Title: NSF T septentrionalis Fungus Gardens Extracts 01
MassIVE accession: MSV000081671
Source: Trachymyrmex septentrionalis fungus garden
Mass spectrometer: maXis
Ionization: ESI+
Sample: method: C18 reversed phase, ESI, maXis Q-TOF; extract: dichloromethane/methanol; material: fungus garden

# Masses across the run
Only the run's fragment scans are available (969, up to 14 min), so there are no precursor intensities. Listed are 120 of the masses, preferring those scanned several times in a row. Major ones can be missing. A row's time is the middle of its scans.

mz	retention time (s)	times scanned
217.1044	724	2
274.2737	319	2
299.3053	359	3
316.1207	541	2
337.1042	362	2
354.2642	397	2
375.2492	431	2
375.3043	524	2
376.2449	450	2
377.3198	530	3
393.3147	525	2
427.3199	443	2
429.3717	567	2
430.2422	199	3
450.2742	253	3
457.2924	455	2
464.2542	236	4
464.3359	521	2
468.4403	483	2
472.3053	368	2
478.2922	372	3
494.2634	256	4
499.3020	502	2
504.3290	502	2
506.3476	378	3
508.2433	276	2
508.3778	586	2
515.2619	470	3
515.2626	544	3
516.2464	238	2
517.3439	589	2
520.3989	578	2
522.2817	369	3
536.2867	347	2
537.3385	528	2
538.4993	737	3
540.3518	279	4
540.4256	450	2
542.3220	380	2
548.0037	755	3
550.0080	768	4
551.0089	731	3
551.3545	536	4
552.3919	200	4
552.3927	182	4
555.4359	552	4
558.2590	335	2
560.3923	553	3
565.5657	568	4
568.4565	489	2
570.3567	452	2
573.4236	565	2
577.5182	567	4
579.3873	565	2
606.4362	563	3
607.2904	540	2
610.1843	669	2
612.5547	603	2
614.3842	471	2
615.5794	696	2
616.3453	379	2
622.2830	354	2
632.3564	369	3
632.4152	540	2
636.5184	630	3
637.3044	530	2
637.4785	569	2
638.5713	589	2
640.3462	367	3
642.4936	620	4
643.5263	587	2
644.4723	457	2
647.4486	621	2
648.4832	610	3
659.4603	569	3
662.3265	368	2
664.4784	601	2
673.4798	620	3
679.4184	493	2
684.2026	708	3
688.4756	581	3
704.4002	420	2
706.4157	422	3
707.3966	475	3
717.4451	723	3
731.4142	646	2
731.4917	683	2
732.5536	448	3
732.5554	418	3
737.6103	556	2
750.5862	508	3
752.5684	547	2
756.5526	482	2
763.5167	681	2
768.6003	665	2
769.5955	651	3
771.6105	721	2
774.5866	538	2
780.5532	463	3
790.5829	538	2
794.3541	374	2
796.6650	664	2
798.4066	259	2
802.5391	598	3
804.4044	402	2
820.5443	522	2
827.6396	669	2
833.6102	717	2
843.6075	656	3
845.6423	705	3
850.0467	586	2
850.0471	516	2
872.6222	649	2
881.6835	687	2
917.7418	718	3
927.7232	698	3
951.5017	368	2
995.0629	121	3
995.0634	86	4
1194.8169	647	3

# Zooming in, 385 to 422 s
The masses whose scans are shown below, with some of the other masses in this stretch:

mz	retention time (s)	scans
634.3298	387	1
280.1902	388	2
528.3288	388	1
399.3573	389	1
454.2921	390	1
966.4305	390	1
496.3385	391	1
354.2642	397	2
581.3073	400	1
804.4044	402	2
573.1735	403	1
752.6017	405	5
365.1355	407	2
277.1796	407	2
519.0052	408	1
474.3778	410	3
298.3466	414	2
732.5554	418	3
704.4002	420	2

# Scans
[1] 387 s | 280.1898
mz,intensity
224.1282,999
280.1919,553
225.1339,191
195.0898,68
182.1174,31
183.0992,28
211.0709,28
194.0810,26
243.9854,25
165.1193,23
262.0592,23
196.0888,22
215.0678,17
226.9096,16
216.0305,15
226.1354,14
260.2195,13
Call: C16H26NO3+; most likely C16H25NO3 as [M+H]+. No structure assigned. This scan alone may not settle the call. (p = 0.72).
Peak formulas, by exact mass:
  224.1282 = C12H18NO3+
  280.1919 = precursor

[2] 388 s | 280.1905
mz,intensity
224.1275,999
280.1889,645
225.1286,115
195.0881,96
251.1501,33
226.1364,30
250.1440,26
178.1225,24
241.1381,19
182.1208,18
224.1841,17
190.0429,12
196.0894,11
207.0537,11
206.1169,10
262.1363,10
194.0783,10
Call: C16H26NO3+; most likely C16H25NO3 as [M+H]+. No structure assigned. (p = 0.95).
Peak formulas, by exact mass:
  224.1275 = C12H18NO3+
  280.1889 = precursor

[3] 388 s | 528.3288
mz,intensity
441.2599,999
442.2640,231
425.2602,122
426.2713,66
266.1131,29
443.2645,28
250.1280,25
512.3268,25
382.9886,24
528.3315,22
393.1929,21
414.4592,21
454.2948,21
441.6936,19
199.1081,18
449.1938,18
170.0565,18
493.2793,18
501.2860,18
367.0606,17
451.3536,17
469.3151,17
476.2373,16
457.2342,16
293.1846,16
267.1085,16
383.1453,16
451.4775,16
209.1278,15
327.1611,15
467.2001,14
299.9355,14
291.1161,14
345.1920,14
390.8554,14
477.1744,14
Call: A weak lead: LDGTS 19:5, C29H47NO6, [M+Na]+. This ion alone may not settle the call. (p = 0.67).
Peak formulas, by exact mass:
  441.2599 = C25H38NaO5+
  528.3315 = precursor

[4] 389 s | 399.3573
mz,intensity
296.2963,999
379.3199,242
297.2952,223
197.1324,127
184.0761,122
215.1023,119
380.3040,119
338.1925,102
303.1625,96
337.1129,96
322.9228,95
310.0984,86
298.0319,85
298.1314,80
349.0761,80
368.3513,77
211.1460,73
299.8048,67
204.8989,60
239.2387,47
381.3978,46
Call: Best ion formula, uncertain: C23H47N2O3+.

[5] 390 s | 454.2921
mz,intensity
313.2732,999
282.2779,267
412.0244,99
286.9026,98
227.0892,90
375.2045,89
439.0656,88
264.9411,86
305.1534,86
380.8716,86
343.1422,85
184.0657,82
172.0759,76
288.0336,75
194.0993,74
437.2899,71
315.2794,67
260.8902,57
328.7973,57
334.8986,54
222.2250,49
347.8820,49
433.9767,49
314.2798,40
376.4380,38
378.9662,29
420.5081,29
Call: LPE 16:0, C21H44NO7P, [M+H]+; lysophosphatidylethanolamine by its class-specific fragments. The spectrum gives chain length, not branching or attachment site.
Peak formulas, by exact mass:
  172.0759 = C11H10NO+
  282.2779 = C18H36NO+
  313.2732 = C19H37O3+

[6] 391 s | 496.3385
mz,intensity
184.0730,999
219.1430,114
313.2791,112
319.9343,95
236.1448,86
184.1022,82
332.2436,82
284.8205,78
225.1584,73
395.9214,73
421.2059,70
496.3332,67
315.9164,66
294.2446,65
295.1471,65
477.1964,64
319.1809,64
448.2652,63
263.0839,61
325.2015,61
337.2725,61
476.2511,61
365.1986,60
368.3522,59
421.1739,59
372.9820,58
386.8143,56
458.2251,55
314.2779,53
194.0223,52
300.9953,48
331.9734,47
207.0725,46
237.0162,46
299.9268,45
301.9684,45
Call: The ion is C24H51NO7P+. (p = 0.95). Class: Glycerophospholipids.
Peak formulas, by exact mass:
  184.0730 = C5H15NO4P+
  337.2725 = C21H37O3+
  368.3522 = C23H46NO2+

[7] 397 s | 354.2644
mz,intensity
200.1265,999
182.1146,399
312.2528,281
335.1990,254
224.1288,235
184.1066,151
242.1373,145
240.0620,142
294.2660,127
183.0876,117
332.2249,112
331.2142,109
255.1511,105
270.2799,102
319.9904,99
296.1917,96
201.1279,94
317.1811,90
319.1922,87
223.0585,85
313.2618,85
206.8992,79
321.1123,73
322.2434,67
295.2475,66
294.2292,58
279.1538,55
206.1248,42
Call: Best ion formula, uncertain: C20H36NO4+.

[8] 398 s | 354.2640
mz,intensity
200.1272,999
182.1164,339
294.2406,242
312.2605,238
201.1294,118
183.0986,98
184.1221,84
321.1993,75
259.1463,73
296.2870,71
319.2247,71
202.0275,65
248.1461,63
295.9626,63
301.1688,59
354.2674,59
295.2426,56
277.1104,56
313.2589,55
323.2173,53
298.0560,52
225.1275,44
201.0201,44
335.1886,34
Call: Best ion formula, uncertain: C20H36NO4+. (p = 0.68).
Peak formulas, by exact mass:
  200.1272 = C10H18NO3+
  354.2674 = precursor

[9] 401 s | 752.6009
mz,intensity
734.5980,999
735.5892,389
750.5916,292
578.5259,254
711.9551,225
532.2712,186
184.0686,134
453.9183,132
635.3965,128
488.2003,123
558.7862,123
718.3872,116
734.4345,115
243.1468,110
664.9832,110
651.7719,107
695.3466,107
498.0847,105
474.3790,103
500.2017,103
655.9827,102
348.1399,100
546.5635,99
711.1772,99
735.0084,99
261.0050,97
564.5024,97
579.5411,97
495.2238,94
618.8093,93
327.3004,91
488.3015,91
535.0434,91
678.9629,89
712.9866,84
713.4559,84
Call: Best ion formula, uncertain: C44H82NO8+. Some main peaks are unassigned, so the spectrum may be mixed.

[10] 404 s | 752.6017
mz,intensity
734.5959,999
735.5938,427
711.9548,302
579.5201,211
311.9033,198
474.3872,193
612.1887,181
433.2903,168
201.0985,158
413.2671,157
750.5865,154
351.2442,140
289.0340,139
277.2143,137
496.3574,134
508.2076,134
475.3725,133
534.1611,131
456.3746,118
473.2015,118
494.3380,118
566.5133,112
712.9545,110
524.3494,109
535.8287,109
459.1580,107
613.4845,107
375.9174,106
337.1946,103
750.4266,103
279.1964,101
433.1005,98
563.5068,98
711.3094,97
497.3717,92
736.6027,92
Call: Best ion formula, uncertain: C44H82NO8+.

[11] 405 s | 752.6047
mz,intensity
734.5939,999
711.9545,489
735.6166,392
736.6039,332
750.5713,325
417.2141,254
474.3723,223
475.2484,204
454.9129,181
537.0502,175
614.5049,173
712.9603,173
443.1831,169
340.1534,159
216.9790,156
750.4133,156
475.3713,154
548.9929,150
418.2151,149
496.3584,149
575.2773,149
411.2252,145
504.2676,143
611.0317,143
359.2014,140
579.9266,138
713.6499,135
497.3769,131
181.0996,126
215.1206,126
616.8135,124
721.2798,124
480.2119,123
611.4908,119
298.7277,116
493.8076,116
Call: Best ion formula, uncertain: C44H82NO8+. This scan alone may not settle the call. Some main peaks are unassigned, so the spectrum may be mixed.

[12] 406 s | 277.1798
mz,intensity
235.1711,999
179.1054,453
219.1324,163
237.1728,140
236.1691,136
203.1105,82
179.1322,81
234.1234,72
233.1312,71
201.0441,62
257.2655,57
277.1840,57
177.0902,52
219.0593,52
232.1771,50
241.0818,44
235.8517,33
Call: The ion is C17H25O3+. This scan alone may not settle the call.

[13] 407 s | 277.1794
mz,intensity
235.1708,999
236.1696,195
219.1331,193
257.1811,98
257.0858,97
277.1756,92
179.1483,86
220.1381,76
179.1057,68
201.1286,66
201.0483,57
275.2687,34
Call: The ion is C17H25O3+. This scan alone may not settle the call.

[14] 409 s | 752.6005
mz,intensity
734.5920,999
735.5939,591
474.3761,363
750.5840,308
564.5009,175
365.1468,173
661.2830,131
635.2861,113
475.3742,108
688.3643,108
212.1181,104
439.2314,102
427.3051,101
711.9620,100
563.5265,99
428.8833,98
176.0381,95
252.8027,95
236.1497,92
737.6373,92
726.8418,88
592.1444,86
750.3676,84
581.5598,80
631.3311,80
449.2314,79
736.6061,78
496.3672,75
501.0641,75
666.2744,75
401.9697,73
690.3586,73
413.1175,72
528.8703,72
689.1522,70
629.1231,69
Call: Best ion formula, uncertain: C44H82NO8+. This scan alone may not settle the call.

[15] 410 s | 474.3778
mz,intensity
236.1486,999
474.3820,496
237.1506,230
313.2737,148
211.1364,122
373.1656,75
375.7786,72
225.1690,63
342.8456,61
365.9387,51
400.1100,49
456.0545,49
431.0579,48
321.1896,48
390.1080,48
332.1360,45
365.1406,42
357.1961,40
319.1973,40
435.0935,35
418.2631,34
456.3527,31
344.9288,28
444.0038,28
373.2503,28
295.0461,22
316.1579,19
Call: Best ion formula, uncertain: C26H52NO6+. (p = 0.62).
Peak formulas, by exact mass:
  236.1486 = C10H22NO5+
  313.2737 = C19H37O3+
  474.3820 = precursor

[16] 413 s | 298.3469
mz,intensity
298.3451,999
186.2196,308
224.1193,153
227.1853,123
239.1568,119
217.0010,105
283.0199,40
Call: Best ion formula, uncertain: C20H44N+. This scan alone may not settle the call.

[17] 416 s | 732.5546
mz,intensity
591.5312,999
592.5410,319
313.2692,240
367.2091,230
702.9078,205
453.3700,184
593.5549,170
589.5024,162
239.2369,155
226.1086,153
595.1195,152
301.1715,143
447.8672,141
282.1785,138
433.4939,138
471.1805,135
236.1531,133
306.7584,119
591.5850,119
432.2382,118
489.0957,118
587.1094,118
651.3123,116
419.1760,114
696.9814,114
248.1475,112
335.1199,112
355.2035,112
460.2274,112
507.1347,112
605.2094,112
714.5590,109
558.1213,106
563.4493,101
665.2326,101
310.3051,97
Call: Level 3: PE 35:1 | C40H78NO8P | [M+H]+. Sum composition; the individual chains are not resolved.
Peak formulas, by exact mass:
  239.2369 = C16H31O+
  355.2035 = C19H32O4P+
  453.3700 = C24H54O5P+
  592.5410 = C34H75NO4P+

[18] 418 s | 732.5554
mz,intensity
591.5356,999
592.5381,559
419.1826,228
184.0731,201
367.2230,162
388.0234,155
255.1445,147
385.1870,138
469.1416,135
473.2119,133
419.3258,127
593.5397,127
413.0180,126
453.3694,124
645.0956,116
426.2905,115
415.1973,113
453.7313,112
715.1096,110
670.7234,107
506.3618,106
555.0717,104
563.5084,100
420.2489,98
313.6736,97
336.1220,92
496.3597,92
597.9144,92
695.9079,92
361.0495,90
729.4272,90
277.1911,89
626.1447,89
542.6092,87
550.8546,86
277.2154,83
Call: Best ion formula, uncertain: C40H79NO8P+.

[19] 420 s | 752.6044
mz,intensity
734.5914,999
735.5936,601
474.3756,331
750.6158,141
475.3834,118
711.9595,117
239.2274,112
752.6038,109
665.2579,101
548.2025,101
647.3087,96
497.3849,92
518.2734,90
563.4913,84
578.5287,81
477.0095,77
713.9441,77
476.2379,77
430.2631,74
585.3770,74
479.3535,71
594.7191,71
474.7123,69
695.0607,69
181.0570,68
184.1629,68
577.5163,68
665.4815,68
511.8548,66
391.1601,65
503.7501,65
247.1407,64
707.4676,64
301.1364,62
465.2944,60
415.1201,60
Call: A weak lead: HexCer 38:3;O2, C44H81NO8, [M+H]+.

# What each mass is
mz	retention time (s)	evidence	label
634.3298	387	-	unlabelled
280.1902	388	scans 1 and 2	probably C16H25NO3 [M+H]+
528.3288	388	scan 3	tentatively LDGTS 19:5, C29H47NO6 [M+Na]+
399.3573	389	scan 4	tentatively C23H47N2O3+
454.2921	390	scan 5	LPE 16:0, C21H44NO7P [M+H]+
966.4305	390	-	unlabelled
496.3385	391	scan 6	C24H51NO7P+
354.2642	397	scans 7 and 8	tentatively C20H36NO4+
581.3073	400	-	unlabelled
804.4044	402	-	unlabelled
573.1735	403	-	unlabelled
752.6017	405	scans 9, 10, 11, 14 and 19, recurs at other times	tentatively HexCer 38:3;O2, C44H81NO8 [M+H]+ (perhaps background, or a peak's tail)
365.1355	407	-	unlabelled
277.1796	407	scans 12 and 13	probably C17H25O3+
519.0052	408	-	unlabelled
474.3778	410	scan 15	tentatively C26H52NO6+
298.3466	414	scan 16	tentatively C20H44N+
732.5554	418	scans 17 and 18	PE 35:1, C40H78NO8P [M+H]+
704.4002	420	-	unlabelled